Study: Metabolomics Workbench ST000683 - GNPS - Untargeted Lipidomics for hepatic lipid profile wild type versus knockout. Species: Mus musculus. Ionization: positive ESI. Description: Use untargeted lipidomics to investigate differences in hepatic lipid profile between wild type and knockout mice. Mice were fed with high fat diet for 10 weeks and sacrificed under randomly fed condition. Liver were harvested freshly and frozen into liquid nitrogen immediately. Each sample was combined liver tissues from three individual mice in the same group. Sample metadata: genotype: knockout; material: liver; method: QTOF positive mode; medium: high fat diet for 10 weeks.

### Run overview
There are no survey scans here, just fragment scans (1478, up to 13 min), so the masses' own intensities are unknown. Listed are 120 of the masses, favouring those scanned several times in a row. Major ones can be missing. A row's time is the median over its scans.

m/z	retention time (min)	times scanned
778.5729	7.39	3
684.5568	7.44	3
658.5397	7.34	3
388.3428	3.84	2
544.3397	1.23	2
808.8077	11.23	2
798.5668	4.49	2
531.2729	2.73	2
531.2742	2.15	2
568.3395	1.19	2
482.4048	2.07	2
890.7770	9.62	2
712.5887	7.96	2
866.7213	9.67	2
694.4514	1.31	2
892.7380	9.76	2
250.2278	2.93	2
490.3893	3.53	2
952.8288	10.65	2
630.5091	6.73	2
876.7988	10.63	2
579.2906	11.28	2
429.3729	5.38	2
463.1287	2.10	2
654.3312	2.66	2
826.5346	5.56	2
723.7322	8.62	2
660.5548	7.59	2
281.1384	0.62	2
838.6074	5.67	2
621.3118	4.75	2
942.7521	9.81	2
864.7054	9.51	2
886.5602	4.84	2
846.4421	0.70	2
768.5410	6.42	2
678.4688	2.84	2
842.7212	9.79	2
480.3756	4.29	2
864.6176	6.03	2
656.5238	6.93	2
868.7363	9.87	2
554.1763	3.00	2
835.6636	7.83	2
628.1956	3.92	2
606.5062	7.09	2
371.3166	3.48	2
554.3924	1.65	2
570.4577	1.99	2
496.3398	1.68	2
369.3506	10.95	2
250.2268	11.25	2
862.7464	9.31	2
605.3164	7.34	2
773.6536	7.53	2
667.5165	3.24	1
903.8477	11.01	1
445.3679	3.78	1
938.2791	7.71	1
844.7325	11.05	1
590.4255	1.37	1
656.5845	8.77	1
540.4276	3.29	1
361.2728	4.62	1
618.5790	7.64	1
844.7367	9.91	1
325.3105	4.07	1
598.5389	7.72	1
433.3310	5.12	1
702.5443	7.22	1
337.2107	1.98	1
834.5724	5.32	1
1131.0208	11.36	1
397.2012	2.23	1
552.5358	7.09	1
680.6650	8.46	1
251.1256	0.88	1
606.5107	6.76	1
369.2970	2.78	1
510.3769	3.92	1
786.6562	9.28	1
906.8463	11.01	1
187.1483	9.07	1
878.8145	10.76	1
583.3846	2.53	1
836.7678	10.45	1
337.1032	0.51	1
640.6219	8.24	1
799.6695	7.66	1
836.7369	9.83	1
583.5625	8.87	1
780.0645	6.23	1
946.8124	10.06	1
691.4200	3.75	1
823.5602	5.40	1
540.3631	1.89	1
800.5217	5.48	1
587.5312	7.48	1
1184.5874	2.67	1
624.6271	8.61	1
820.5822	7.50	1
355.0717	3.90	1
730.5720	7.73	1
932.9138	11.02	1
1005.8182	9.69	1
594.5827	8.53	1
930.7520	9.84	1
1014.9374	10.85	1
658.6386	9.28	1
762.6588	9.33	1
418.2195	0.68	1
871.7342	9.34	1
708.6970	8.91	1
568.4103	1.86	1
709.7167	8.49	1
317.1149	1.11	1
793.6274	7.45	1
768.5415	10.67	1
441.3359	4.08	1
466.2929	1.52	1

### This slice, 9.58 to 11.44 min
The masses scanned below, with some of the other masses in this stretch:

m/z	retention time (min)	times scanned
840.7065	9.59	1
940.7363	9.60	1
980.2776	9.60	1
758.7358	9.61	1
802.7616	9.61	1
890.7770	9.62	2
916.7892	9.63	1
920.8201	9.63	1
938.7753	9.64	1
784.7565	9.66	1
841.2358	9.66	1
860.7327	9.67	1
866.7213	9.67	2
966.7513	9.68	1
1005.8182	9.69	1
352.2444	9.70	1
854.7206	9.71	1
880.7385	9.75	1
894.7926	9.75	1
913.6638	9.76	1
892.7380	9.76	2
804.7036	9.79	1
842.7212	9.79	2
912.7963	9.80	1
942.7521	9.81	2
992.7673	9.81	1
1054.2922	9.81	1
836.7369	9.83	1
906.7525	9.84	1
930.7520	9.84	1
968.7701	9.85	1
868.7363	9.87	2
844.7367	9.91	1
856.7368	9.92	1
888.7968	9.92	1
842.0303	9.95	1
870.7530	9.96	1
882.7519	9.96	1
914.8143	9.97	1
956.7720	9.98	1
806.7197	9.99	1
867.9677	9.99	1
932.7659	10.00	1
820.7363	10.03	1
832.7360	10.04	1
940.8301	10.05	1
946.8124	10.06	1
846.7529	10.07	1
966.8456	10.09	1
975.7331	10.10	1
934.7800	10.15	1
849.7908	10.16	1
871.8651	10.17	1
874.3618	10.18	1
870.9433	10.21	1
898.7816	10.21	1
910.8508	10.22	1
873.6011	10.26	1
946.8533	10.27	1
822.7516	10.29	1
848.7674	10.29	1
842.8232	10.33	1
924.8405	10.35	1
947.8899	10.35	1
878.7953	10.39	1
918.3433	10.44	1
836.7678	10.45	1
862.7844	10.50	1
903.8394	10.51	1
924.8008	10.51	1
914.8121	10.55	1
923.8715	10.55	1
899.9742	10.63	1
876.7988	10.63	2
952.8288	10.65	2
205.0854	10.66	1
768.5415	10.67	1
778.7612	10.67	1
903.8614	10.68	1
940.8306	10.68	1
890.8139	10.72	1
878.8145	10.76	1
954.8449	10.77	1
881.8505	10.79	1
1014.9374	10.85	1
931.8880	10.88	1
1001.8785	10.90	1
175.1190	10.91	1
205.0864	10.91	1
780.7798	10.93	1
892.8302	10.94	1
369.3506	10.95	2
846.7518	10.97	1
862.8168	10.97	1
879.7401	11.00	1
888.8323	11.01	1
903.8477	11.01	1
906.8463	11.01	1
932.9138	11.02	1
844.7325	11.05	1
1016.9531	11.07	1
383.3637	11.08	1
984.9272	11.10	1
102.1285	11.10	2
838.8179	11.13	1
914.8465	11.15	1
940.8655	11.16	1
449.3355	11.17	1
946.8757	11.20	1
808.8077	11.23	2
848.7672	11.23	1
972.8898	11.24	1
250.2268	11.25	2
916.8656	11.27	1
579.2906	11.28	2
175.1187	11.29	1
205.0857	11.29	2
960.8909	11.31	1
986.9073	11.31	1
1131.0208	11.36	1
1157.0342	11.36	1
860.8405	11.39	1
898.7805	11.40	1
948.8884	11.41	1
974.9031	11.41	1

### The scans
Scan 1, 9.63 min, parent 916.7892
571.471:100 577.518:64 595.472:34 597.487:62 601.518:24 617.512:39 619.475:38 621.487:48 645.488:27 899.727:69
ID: Ion C57H106NO7+, likely [M+NH4]+ of C57H102O7; structure open.

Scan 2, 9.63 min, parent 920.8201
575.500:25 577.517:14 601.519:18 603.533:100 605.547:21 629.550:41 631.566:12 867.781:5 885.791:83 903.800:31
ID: Ion formula probably C57H110NO7+.
Annotated peaks: 903.800 = C57H107O7+ (loss of NH3) | 885.791 = C57H105O6+ (loss of H2O + NH3) | 867.781 = C57H103O5+ (loss of 2 H2O + NH3) | 631.566 = C41H75O4+ | 605.547 = C39H73O4+ | 603.533 = C39H71O4+ | 577.517 = C37H69O4+ | 575.500 = C37H67O4+

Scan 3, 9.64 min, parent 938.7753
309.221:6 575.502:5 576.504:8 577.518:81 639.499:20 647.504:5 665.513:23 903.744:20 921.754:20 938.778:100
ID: Composition C57H105NNaO7+; not identified further. Another ion of the same compound would help confirm this.
Annotated peaks: 938.778 = precursor | 921.754 = C57H102NaO7+ (loss of NH3) | 665.513 = C41H70NaO5+ | 639.499 = C39H68NaO5+ | 309.221 = C22H29O+

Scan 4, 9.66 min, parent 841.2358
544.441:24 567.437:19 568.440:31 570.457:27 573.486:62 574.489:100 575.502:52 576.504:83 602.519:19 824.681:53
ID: Reads as siloxane background ion. A better scan would help confirm this.

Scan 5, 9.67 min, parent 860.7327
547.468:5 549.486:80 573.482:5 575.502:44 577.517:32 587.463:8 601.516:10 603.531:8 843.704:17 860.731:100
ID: Ion formula probably C53H98NO7+.
Annotated peaks: 860.731 = precursor | 843.704 = C53H95O7+ (loss of NH3) | 603.531 = C39H71O4+ | 601.516 = C39H69O4+ | 587.463 = C37H63O5+ | 577.517 = C37H69O4+ | 575.502 = C37H67O4+ | 549.486 = C35H65O4+ | 547.468 = C35H63O4+

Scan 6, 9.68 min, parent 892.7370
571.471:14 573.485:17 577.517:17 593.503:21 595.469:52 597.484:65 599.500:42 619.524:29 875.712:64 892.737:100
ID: Composition C57H98NO6+; not identified further. Likely class: Glycerolipids.
Annotated peaks: 892.737 = precursor | 875.712 = C57H95O6+ (loss of NH3) | 599.500 = C39H67O4+ | 597.484 = C39H65O4+ | 595.469 = C39H63O4+ | 577.517 = C37H69O4+ | 573.485 = C37H65O4+ | 571.471 = C37H63O4+

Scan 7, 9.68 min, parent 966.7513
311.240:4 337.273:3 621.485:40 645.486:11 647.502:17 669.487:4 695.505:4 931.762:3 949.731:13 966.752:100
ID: Lipid: TG 60:13 (C63H96O6, [M+NH4]+). Sum composition; the individual chains are not resolved.
Annotated peaks: 966.752 = precursor | 949.731 = C63H97O6+ (loss of NH3) | 695.505 = C47H67O4+ | 669.487 = C45H65O4+ | 647.502 = C43H67O4+ | 645.486 = C43H65O4+ | 621.485 = C41H65O4+ | 337.273 = C21H37O3+

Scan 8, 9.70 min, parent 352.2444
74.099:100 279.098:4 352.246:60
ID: Ion formula probably C20H34NO4+. A better scan would help confirm this.

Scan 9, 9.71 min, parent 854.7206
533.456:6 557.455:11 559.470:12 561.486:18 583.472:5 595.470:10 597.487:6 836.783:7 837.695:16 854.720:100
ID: triacylglycerol; TG 51:6; C54H92O6; [M+NH4]+.
Annotated peaks: 854.720 = precursor | 837.695 = C54H93O6+ (loss of NH3) | 597.487 = C39H65O4+ | 595.470 = C39H63O4+ | 583.472 = C38H63O4+ | 561.486 = C36H65O4+ | 559.470 = C36H63O4+ | 557.455 = C36H61O4+ | 533.456 = C34H61O4+

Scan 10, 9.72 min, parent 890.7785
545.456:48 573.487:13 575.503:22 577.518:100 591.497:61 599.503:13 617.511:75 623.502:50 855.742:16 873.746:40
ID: Composition C55H104NO7+; not identified further. Likely class: Glycerolipids.
Annotated peaks: 855.742 = C55H99O6+ (loss of H2O + NH3) | 617.511 = C39H69O5+ | 591.497 = C37H67O5+ | 577.518 = C37H69O4+ | 575.503 = C37H67O4+ | 573.487 = C37H65O4+ | 545.456 = C35H61O4+

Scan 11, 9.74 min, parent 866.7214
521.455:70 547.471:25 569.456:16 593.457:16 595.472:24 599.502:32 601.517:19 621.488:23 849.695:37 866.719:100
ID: Lipid: TG 52:7 (C55H92O6, [M+NH4]+).
Annotated peaks: 866.719 = precursor | 849.695 = C55H93O6+ (loss of NH3) | 621.488 = C41H65O4+ | 601.517 = C39H69O4+ | 599.502 = C39H67O4+ | 595.472 = C39H63O4+ | 593.457 = C39H61O4+ | 569.456 = C37H61O4+ | 547.471 = C35H63O4+ | 521.455 = C33H61O4+

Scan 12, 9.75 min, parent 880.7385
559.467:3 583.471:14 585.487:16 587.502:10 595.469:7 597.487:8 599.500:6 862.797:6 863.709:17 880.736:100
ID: [M+NH4]+ of TG 53:7, C56H94O6 (rule-based lipid annotation). Sum composition; the individual chains are not resolved.
Annotated peaks: 880.736 = precursor | 863.709 = C56H95O6+ (loss of NH3) | 599.500 = C39H67O4+ | 597.487 = C39H65O4+ | 595.469 = C39H63O4+ | 587.502 = C38H67O4+ | 585.487 = C38H65O4+ | 583.471 = C38H63O4+

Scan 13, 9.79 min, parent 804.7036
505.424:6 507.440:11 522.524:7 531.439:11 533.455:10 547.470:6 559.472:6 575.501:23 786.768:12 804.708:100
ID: Composition C50H94NO6+; not identified further. Likely class: Glycerolipids.
Annotated peaks: 804.708 = precursor | 575.501 = C37H67O4+ | 559.472 = C36H63O4+ | 547.470 = C35H63O4+ | 533.455 = C34H61O4+ | 531.439 = C34H59O4+ | 522.524 = C34H68NO2+ | 507.440 = C32H59O4+ | 505.424 = C32H57O4+

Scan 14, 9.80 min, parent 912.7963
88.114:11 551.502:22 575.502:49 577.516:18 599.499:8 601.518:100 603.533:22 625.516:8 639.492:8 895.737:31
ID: Composition C58H106NO6+; not identified further. Likely class: Glycerolipids.
Annotated peaks: 625.516 = C41H69O4+ | 603.533 = C39H71O4+ | 601.518 = C39H69O4+ | 599.499 = C39H67O4+ | 577.516 = C37H69O4+ | 575.502 = C37H67O4+ | 551.502 = C35H67O4+

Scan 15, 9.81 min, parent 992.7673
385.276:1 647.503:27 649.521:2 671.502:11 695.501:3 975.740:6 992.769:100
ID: Lipid: TG 62:14 (C65H98O6, [M+NH4]+). Sum composition; the individual chains are not resolved.
Annotated peaks: 992.769 = precursor | 975.740 = C65H99O6+ (loss of NH3) | 695.501 = C47H67O4+ | 671.502 = C45H67O4+ | 649.521 = C43H69O4+ | 647.503 = C43H67O4+

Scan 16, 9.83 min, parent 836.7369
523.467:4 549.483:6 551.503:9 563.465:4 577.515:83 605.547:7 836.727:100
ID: Ion formula probably C51H98NO7+.
Annotated peaks: 836.727 = precursor | 605.547 = C39H73O4+ | 577.515 = C37H69O4+ | 563.465 = C35H63O5+ | 551.503 = C35H67O4+ | 549.483 = C35H65O4+

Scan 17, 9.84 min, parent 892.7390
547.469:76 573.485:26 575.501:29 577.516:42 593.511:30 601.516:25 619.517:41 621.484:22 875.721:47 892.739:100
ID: Composition C57H98NO6+; not identified further. Likely class: Glycerolipids.
Annotated peaks: 892.739 = precursor | 621.484 = C41H65O4+ | 601.516 = C39H69O4+ | 593.511 = C37H69O5+ | 577.516 = C37H69O4+ | 575.501 = C37H67O4+ | 573.485 = C37H65O4+ | 547.469 = C35H63O4+

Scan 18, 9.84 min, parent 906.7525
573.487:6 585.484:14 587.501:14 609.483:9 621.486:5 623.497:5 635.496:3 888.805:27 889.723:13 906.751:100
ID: Lipid: TG 55:8 (C58H96O6, [M+NH4]+). Sum composition; the individual chains are not resolved.
Annotated peaks: 906.751 = precursor | 889.723 = C58H97O6+ (loss of NH3) | 621.486 = C41H65O4+ | 609.483 = C40H65O4+ | 587.501 = C38H67O4+ | 585.484 = C38H65O4+ | 573.487 = C37H65O4+

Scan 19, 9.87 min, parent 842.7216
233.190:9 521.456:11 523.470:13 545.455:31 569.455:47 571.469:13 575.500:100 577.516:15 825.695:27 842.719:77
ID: triacylglycerol; TG 50:5; C53H92O6; [M+NH4]+. Sum composition; the individual chains are not resolved.
Annotated peaks: 842.719 = precursor | 825.695 = C53H93O6+ (loss of NH3) | 577.516 = C37H69O4+ | 575.500 = C37H67O4+ | 571.469 = C37H63O4+ | 569.455 = C37H61O4+ | 545.455 = C35H61O4+ | 523.470 = C33H63O4+ | 521.456 = C33H61O4+ | 233.190 = C16H25O+

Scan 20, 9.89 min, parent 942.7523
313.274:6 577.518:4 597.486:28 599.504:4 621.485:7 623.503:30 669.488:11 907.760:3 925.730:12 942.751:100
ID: Level 3: TG 58:11 | C61H96O6 | [M+NH4]+. Sum composition; the individual chains are not resolved.
Annotated peaks: 942.751 = precursor | 925.730 = C61H97O6+ (loss of NH3) | 669.488 = C45H65O4+ | 623.503 = C41H67O4+ | 621.485 = C41H65O4+ | 599.504 = C39H67O4+ | 597.486 = C39H65O4+ | 577.518 = C37H69O4+ | 313.274 = C19H37O3+

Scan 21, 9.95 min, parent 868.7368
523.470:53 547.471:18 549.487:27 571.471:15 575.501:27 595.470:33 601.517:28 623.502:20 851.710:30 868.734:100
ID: Level 3: TG 52:6 | C55H94O6 | [M+NH4]+.
Annotated peaks: 868.734 = precursor | 851.710 = C55H95O6+ (loss of NH3) | 623.502 = C41H67O4+ | 601.517 = C39H69O4+ | 595.470 = C39H63O4+ | 575.501 = C37H67O4+ | 571.471 = C37H63O4+ | 549.487 = C35H65O4+ | 547.471 = C35H63O4+ | 523.470 = C33H63O4+

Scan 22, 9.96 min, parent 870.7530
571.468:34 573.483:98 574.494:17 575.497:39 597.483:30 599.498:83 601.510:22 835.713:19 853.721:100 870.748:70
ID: Composition C55H100NO6+; not identified further. Likely class: Glycerolipids.
Annotated peaks: 870.748 = precursor | 853.721 = C55H97O6+ (loss of NH3) | 835.713 = C55H95O5+ (loss of H2O + NH3) | 597.483 = C39H65O4+ | 573.483 = C37H65O4+ | 571.468 = C37H63O4+

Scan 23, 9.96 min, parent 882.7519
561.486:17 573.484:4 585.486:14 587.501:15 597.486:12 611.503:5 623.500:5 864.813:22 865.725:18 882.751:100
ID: Level 3: TG 53:6 | C56H96O6 | [M+NH4]+. Only the total of carbons and double bonds is known.
Annotated peaks: 882.751 = precursor | 865.725 = C56H97O6+ (loss of NH3) | 623.500 = C41H67O4+ | 611.503 = C40H67O4+ | 597.486 = C39H65O4+ | 587.501 = C38H67O4+ | 585.486 = C38H65O4+ | 573.484 = C37H65O4+ | 561.486 = C36H65O4+

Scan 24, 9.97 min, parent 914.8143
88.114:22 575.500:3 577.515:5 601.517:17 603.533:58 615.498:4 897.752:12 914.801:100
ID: Ion C58H108NO6+, likely [M+NH4]+ of C58H104O6; structure open. Likely class: Glycerolipids.
Annotated peaks: 615.498 = C39H67O5+ | 603.533 = C39H71O4+ | 601.517 = C39H69O4+ | 577.515 = C37H69O4+ | 575.500 = C37H67O4+

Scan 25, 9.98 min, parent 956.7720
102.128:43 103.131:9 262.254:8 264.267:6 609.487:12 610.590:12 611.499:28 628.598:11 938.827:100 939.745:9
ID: The ion is best explained as C62H102NO6+.
Annotated peaks: 939.745 = C62H99O6+ (loss of NH3) | 611.499 = C40H67O4+ | 610.590 = C42H76NO+ | 609.487 = C40H65O4+ | 264.267 = C18H34N+ | 262.254 = C18H32N+ | 102.128 = C6H16N+

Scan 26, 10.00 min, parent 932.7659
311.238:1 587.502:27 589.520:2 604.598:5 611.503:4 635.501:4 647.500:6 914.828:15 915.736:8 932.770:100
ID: Composition C60H102NO6+; not identified further. Likely class: Glycerolipids.
Annotated peaks: 932.770 = precursor | 647.500 = C43H67O4+ | 635.501 = C42H67O4+ | 611.503 = C40H67O4+ | 604.598 = C40H78NO2+ | 589.520 = C38H69O4+ | 587.502 = C38H67O4+ | 311.238 = C22H31O+

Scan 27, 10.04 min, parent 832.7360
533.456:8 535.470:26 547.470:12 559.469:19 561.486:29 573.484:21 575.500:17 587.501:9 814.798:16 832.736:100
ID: Composition C52H98NO6+; not identified further. Likely class: Glycerolipids.
Annotated peaks: 832.736 = precursor | 587.501 = C38H67O4+ | 575.500 = C37H67O4+ | 573.484 = C37H65O4+ | 561.486 = C36H65O4+ | 559.469 = C36H63O4+ | 547.470 = C35H63O4+ | 535.470 = C34H63O4+ | 533.456 = C34H61O4+

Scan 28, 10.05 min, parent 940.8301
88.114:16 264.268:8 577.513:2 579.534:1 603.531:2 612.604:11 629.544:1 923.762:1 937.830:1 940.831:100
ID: Ion formula probably C60H110NO6+.
Annotated peaks: 940.831 = precursor | 603.531 = C39H71O4+ | 579.534 = C37H71O4+ | 264.268 = C18H34N+

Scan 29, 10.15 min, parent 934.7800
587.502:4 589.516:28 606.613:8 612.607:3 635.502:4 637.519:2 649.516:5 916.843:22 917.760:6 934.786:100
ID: Lipid: TG 57:8 (C60H100O6, [M+NH4]+).
Annotated peaks: 934.786 = precursor | 917.760 = C60H101O6+ (loss of NH3) | 649.516 = C43H69O4+ | 637.519 = C42H69O4+ | 635.502 = C42H67O4+ | 612.607 = C42H78NO+ | 589.516 = C38H69O4+ | 587.502 = C38H67O4+

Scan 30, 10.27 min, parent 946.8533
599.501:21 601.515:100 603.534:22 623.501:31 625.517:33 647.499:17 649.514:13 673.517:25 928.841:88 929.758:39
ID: Precursor loses H2O to 928.841.

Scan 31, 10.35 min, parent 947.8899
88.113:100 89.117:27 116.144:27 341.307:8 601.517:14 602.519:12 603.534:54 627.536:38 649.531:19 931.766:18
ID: Low-mass fragments fit 116.144 C7H18N+, 88.113 C5H14N+.

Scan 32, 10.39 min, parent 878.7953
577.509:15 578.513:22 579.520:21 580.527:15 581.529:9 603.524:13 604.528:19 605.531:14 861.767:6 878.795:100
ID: Precursor loses NH3 to 861.767. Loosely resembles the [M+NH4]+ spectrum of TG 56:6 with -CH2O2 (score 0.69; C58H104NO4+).

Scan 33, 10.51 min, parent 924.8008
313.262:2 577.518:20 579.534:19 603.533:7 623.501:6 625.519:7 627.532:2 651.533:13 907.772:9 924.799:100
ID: Level 3: TG 56:6 | C59H102O6 | [M+NH4]+.
Annotated peaks: 924.799 = precursor | 907.772 = C59H103O6+ (loss of NH3) | 651.533 = C43H71O4+ | 627.532 = C41H71O4+ | 625.519 = C41H69O4+ | 623.501 = C41H67O4+ | 603.533 = C39H71O4+ | 579.534 = C37H71O4+ | 577.518 = C37H69O4+

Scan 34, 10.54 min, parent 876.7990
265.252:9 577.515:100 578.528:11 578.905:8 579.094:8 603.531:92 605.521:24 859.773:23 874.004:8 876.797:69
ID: Level 3: TG 52:2 | C55H102O6 | [M+NH4]+. Only the total of carbons and double bonds is known.
Annotated peaks: 876.797 = precursor | 859.773 = C55H103O6+ (loss of NH3) | 603.531 = C39H71O4+ | 577.515 = C37H69O4+ | 265.252 = C18H33O+

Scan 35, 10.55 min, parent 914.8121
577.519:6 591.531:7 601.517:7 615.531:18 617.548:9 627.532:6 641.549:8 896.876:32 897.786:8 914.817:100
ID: Level 3: TG 55:4 | C58H104O6 | [M+NH4]+. Only the total of carbons and double bonds is known.
Annotated peaks: 914.817 = precursor | 897.786 = C58H105O6+ (loss of NH3) | 641.549 = C42H73O4+ | 627.532 = C41H71O4+ | 617.548 = C40H73O4+ | 615.531 = C40H71O4+ | 601.517 = C39H69O4+ | 591.531 = C38H71O4+ | 577.519 = C37H69O4+

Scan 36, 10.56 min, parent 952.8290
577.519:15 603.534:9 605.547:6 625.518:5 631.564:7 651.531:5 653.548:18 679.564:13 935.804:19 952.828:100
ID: triacylglycerol; TG 58:6; C61H106O6; [M+NH4]+.
Annotated peaks: 952.828 = precursor | 935.804 = C61H107O6+ (loss of NH3) | 679.564 = C45H75O4+ | 653.548 = C43H73O4+ | 651.531 = C43H71O4+ | 631.564 = C41H75O4+ | 625.518 = C41H69O4+ | 605.547 = C39H73O4+ | 603.534 = C39H71O4+ | 577.519 = C37H69O4+

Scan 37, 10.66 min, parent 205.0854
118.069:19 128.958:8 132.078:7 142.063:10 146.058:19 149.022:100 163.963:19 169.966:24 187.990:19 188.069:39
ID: Tentatively Monobutyl phthalate, CCCCOC(=O)c1ccccc1C(=O)O or a related isomer (C12H14O4, [M+H-H2O]+).

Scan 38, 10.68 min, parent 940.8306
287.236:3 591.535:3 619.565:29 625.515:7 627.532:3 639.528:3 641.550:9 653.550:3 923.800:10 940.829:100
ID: triacylglycerol; TG 57:5; C60H106O6; [M+NH4]+.
Annotated peaks: 940.829 = precursor | 923.800 = C60H107O6+ (loss of NH3) | 653.550 = C43H73O4+ | 641.550 = C42H73O4+ | 627.532 = C41H71O4+ | 625.515 = C41H69O4+ | 619.565 = C40H75O4+ | 591.535 = C38H71O4+ | 287.236 = C20H31O+

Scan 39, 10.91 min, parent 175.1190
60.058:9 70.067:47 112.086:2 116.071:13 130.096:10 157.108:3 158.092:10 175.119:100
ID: Arginine, C6H14N4O2, [M+H]+, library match (level 2). SMILES N=C(N)NCCCC(N)C(=O)O. Class: Organic acids and derivatives / Carboxylic acids and derivatives.
Annotated peaks: 175.119 = precursor | 158.092 = C6H12N3O2+ (loss of NH3) | 157.108 = C6H13N4O+ (loss of H2O) | 130.096 = C5H12N3O+ (loss of CH3NO) | 116.071 = C5H10NO2+ (piece *CCCC(N)C(=O)O) | 112.086 = C5H10N3+ (loss of CH5NO2)

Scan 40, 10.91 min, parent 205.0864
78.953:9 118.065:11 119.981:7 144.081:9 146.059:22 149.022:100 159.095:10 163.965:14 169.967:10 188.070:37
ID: Tentatively Monobutyl phthalate, CCCCOC(=O)c1ccccc1C(=O)O or a related isomer (C12H14O4, [M+H-H2O]+). Likely class: Benzene and substituted derivatives.
Possible structures for C12H14O4 [M+H-H2O]+ (probability): Monobutyl phthalate, CCCCOC(=O)c1ccccc1C(=O)O (0.38) | other (0.62)
Annotated peaks: 149.022 = C8H5O3+ (loss of C4H8)

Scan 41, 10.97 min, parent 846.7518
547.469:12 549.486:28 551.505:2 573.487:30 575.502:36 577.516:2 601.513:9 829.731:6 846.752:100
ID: Lipid: TG 50:3 (C53H96O6, [M+NH4]+).
Annotated peaks: 846.752 = precursor | 829.731 = C53H97O6+ (loss of NH3) | 577.516 = C37H69O4+ | 575.502 = C37H67O4+ | 573.487 = C37H65O4+ | 551.505 = C35H67O4+ | 549.486 = C35H65O4+ | 547.469 = C35H63O4+

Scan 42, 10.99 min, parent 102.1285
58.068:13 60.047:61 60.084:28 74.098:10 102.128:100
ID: Ion formula probably C6H16N+. May be an in-source fragment.

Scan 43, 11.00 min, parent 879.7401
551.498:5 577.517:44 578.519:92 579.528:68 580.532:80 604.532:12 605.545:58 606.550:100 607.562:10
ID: Ion formula probably C55H100NaO6+. This spectrum alone may not be enough to confirm it.

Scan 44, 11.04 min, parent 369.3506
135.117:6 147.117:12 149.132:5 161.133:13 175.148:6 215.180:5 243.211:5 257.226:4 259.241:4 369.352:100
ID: Composition C27H45+; not identified further. Likely class: Steroids and steroid derivatives.
Annotated peaks: 369.352 = precursor | 259.241 = C19H31+ | 257.226 = C19H29+ | 243.211 = C18H27+ | 215.180 = C16H23+ | 175.148 = C13H19+ | 161.133 = C12H17+ | 149.132 = C11H17+ | 147.117 = C11H15+ | 135.117 = C10H15+

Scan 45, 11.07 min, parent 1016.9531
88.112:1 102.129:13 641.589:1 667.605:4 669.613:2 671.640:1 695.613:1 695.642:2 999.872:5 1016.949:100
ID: Low-mass fragments fit 102.129 C6H16N+, 88.112 C5H14N+.

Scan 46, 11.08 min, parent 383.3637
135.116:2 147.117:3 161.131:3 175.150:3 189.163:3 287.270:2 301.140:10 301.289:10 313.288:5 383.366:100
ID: Ion formula probably C28H47+. A better scan would help confirm this.
Possible structures (probability): Campesterol, CC(C)C(C)CCC(C)C1CCC2C3CC=C4CC(O)CCC4(C)C3CCC12C as [M+H-H2O]+ (0.10) | C=C1CCC2(C)C(=CCC3C2CCC2(C)C(C(C)CCCC(C)C)CCC32)C1 as [M+H]+ (0.06) | 6alpha-hydroxycampestanol, CC(C)C(C)CCC(C)C1CCC2C3CC(O)C4CC(O)CCC4(C)C3CCC12C as [M+H-2H2O]+ (0.04) | other (0.80)
Annotated peaks: 383.366 = precursor | 313.288 = C23H37+ (loss of C5H10) | 301.289 = C22H37+ (loss of C6H10) | 189.163 = C14H21+ | 175.150 = C13H19+ | 147.117 = C11H15+ | 135.116 = C10H15+

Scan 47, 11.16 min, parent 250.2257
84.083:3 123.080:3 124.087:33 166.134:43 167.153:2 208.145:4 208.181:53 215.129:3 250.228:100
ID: Ion C15H28N3+, likely [M+H]+ of C15H27N3; structure open.
Annotated peaks: 250.228 = precursor | 208.181 = C12H22N3+ (loss of C3H6) | 167.153 = C10H19N2+ (loss of C5H9N) | 166.134 = C9H16N3+ (loss of C6H12) | 124.087 = C6H10N3+

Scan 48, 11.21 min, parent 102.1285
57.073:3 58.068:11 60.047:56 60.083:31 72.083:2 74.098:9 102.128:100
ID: Ion formula probably C6H16N+.

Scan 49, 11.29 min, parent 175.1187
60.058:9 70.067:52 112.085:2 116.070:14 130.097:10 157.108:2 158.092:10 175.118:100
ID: C6H14N4O2, seen as [M+H]+. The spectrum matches Arginine, N=C(N)NCCCC(N)C(=O)O (MSI level 2). Class: Organic acids and derivatives / Carboxylic acids and derivatives.
Annotated peaks: 175.118 = precursor | 158.092 = C6H12N3O2+ (loss of NH3) | 157.108 = C6H13N4O+ (loss of H2O) | 130.097 = C5H12N3O+ (loss of CH3NO) | 116.070 = C5H10NO2+ (piece *CCCC(N)C(=O)O)

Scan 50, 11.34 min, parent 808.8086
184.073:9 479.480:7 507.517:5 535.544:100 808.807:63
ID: Ion C52H106NO4+, likely [M+NH4]+ of C52H102O4; structure open. Likely class: Fatty Acyls.
Possible structures for C52H102O4 [M+NH4]+ (probability): 2-hexadecanoyloxyicosyl hexadecanoate, CCCCCCCCCCCCCCCCCCC(COC(=O)CCCCCCCCCCCCCCC)OC(=O)CCCCCCCCCCCCCCC (0.14) | CCCCCCCCCCCCCCCCCCOC(=O)CCCCCCCCCCC(CCCCCC)OC(=O)CCCCCCCCCCCCCCC (in silico) (0.03) | other (0.83)
Annotated peaks: 808.807 = precursor | 535.544 = C36H71O2+ | 507.517 = C34H67O2+ | 479.480 = C32H63O2+

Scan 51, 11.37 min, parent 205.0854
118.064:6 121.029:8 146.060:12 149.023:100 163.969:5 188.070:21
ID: Tentatively Monobutyl phthalate, CCCCOC(=O)c1ccccc1C(=O)O or a related isomer (C12H14O4, [M+H-H2O]+). Likely class: Benzene and substituted derivatives.
Possible structures for C12H14O4 [M+H-H2O]+ (probability): Monobutyl phthalate, CCCCOC(=O)c1ccccc1C(=O)O (0.39) | other (0.61)
Annotated peaks: 149.023 = C8H5O3+ (loss of C4H8) | 121.029 = C7H5O2+ (loss of C5H8O)

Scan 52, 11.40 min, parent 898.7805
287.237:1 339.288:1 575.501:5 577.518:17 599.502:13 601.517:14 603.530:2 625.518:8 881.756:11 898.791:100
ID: triacylglycerol; TG 54:5; C57H100O6; [M+NH4]+. Only the total of carbons and double bonds is known.
Annotated peaks: 898.791 = precursor | 881.756 = C57H101O6+ (loss of NH3) | 625.518 = C41H69O4+ | 603.530 = C39H71O4+ | 601.517 = C39H69O4+ | 599.502 = C39H67O4+ | 577.518 = C37H69O4+ | 575.501 = C37H67O4+ | 339.288 = C21H39O3+ | 287.237 = C20H31O+

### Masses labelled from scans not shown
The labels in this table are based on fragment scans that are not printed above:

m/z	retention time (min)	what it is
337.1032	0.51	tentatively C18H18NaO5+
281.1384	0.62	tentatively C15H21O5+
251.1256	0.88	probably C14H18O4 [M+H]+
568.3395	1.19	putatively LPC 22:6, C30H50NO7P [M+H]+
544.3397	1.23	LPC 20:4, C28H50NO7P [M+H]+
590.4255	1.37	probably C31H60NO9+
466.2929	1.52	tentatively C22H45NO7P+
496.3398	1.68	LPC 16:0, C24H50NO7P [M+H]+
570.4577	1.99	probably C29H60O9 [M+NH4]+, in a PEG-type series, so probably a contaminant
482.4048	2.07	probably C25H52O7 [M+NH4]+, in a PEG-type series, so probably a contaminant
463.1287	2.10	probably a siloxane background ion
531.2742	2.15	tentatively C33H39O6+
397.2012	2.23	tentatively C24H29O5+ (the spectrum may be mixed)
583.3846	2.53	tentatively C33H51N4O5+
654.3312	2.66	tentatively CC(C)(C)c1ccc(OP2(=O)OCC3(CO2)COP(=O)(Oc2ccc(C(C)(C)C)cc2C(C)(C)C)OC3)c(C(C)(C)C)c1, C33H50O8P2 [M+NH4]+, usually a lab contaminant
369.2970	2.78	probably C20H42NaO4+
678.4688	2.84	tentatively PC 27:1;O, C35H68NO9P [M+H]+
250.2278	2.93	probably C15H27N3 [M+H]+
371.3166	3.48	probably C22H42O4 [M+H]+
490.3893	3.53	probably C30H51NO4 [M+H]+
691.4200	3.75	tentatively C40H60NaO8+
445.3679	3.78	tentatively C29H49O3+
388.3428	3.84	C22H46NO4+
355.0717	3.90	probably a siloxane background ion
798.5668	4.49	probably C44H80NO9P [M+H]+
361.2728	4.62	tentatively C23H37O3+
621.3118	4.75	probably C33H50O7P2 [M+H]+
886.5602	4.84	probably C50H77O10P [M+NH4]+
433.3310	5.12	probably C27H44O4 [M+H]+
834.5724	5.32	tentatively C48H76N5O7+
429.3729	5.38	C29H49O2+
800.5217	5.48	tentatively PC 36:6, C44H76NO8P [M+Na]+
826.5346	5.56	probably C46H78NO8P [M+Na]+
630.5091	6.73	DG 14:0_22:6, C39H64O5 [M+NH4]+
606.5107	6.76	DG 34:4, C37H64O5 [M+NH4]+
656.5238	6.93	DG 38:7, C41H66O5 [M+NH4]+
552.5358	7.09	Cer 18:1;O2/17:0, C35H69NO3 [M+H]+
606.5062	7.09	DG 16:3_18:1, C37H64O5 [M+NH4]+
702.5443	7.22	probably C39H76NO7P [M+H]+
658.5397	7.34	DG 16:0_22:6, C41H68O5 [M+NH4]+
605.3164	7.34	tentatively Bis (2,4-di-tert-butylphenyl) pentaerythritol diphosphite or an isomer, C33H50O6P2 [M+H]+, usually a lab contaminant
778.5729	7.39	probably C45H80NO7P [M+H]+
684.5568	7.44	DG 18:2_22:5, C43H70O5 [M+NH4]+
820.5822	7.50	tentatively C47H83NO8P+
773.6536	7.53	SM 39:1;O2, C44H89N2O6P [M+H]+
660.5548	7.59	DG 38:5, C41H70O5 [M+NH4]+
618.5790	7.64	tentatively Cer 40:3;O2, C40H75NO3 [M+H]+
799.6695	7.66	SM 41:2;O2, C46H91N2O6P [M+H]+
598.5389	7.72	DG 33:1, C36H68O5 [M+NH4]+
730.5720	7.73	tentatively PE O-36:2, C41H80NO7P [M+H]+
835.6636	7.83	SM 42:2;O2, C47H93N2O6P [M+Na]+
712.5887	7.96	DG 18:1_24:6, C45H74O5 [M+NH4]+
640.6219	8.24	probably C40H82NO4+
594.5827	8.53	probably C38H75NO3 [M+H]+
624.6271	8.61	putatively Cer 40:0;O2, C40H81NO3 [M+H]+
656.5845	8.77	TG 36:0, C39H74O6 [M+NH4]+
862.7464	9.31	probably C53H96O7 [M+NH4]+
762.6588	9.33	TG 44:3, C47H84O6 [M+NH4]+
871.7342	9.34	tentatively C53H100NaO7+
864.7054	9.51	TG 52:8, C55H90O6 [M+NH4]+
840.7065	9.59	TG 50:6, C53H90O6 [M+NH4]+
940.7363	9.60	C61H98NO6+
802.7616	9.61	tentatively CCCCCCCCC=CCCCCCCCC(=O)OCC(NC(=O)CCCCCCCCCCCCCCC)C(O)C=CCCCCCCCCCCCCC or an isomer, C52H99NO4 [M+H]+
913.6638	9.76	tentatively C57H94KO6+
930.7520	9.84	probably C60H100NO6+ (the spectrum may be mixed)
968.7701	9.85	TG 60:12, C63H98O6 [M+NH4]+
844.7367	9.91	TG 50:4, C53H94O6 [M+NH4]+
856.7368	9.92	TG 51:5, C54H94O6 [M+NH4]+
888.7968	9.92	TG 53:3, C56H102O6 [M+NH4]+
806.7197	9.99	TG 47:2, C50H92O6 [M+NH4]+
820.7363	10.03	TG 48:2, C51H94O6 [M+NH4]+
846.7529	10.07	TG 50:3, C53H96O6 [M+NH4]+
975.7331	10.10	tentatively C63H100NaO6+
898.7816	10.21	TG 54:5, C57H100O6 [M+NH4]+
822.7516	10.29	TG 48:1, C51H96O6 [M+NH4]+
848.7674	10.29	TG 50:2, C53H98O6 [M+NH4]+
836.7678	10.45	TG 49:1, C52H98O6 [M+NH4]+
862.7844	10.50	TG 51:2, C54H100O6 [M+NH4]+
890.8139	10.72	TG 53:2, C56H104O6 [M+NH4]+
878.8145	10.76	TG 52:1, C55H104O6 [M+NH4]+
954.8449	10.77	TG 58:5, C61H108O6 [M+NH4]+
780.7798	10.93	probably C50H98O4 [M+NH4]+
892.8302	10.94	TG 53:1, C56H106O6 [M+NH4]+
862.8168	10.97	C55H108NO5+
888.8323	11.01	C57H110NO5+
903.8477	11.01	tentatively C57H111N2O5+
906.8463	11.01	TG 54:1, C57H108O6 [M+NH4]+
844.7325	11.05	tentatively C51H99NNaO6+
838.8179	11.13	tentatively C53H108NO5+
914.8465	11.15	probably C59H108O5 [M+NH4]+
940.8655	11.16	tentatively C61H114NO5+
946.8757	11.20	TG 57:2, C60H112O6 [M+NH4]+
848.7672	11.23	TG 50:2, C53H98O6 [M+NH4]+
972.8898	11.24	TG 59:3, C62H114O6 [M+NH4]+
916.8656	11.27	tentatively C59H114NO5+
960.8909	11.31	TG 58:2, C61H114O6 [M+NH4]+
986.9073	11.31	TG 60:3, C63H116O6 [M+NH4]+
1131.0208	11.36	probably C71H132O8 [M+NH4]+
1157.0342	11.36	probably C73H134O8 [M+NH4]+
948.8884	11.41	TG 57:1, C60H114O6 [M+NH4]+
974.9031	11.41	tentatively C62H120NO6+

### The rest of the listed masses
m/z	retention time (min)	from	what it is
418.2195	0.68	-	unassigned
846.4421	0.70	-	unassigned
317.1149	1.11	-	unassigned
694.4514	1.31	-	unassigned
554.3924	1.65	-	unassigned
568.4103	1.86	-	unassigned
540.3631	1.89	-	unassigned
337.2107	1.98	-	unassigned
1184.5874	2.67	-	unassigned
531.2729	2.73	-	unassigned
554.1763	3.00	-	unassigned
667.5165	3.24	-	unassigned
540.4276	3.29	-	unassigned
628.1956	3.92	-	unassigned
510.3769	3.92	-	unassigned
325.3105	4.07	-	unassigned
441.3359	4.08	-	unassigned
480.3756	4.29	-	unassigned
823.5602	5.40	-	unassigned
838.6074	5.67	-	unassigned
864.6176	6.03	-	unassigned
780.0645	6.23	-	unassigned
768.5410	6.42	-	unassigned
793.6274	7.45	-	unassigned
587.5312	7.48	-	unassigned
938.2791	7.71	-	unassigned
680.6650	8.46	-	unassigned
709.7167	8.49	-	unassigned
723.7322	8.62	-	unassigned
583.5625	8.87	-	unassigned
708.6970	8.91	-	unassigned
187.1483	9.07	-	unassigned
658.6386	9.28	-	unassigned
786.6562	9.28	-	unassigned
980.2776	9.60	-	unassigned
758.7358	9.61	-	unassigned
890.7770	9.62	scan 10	C55H104NO7+
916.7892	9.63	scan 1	probably C57H102O7 [M+NH4]+
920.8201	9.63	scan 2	tentatively C57H110NO7+
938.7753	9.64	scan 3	probably C57H105NNaO7+
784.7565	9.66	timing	probably [M+H-H2O]+ of the molecule that gives 802.7616 (C52H99NO4)
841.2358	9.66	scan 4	probably a siloxane background ion
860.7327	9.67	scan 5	tentatively C53H98NO7+
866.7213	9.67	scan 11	TG 52:7, C55H92O6 [M+NH4]+
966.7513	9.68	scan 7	TG 60:13, C63H96O6 [M+NH4]+
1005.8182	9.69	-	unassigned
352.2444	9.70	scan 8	tentatively C20H34NO4+
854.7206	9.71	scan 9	TG 51:6, C54H92O6 [M+NH4]+
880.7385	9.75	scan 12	TG 53:7, C56H94O6 [M+NH4]+
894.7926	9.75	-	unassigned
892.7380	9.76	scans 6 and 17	C57H98NO6+
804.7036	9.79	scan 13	C50H94NO6+
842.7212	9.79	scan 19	TG 50:5, C53H92O6 [M+NH4]+
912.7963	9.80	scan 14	C58H106NO6+
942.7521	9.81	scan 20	TG 58:11, C61H96O6 [M+NH4]+
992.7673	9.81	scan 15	TG 62:14, C65H98O6 [M+NH4]+
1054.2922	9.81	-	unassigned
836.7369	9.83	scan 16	tentatively C51H98NO7+
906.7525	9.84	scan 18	TG 55:8, C58H96O6 [M+NH4]+
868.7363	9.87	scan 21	TG 52:6, C55H94O6 [M+NH4]+
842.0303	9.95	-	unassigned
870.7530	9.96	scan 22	C55H100NO6+
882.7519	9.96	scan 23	TG 53:6, C56H96O6 [M+NH4]+
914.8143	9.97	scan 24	probably C58H104O6 [M+NH4]+
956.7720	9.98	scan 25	C62H102NO6+
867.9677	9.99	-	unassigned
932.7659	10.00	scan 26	C60H102NO6+
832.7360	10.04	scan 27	C52H98NO6+
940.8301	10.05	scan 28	tentatively C60H110NO6+
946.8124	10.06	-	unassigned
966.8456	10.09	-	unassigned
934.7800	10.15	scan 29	TG 57:8, C60H100O6 [M+NH4]+
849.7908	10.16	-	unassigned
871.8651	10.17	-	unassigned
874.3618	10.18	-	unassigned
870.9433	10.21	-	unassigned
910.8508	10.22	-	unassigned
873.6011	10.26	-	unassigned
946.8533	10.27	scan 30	unassigned
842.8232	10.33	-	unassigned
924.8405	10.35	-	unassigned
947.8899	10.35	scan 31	unassigned
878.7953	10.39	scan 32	unassigned
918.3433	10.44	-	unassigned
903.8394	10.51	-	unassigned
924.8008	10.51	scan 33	TG 56:6, C59H102O6 [M+NH4]+
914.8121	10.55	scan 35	TG 55:4, C58H104O6 [M+NH4]+
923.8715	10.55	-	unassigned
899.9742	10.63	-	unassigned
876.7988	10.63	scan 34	TG 52:2, C55H102O6 [M+NH4]+
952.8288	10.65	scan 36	TG 58:6, C61H106O6 [M+NH4]+
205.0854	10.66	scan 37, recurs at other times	tentatively Monobutyl phthalate or an isomer, C12H14O4 [M+H-H2O]+, usually a lab contaminant (perhaps background, or a peak's tail)
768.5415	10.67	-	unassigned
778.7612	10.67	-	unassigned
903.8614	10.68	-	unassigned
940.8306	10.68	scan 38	TG 57:5, C60H106O6 [M+NH4]+
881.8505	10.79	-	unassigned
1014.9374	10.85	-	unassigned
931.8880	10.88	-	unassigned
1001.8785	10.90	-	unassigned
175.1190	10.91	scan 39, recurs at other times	putatively Arginine, C6H14N4O2 [M+H]+ (perhaps background, or a peak's tail)
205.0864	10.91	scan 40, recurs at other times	tentatively Monobutyl phthalate or an isomer, C12H14O4 [M+H-H2O]+, usually a lab contaminant (perhaps background, or a peak's tail)
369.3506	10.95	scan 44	C27H45+
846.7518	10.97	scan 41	TG 50:3, C53H96O6 [M+NH4]+
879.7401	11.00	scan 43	tentatively C55H100NaO6+
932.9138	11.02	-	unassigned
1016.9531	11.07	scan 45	unassigned
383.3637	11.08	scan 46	tentatively C28H47+
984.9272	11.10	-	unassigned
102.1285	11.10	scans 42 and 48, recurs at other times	tentatively C6H16N+ (perhaps background, or a peak's tail)
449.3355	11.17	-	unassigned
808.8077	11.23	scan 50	probably C52H102O4 [M+NH4]+
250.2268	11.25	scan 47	probably C15H27N3 [M+H]+
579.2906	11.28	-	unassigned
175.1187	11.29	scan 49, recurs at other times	putatively Arginine, C6H14N4O2 [M+H]+ (perhaps background, or a peak's tail)
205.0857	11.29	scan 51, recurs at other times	tentatively Monobutyl phthalate or an isomer, C12H14O4 [M+H-H2O]+, usually a lab contaminant (perhaps background, or a peak's tail)
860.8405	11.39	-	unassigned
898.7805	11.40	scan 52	TG 54:5, C57H100O6 [M+NH4]+

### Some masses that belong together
- At 9.61 min, 2 masses probably come from one molecule, tentatively CCCCCCCCC=CCCCCCCCC(=O)OCC(NC(=O)CCCCCCCCCCCCCCC)C(O)C=CCCCCCCCCCCCCC or an isomer (C52H99NO4): 802.7616 [M+H]+ and 784.7565 [M+H-H2O]+.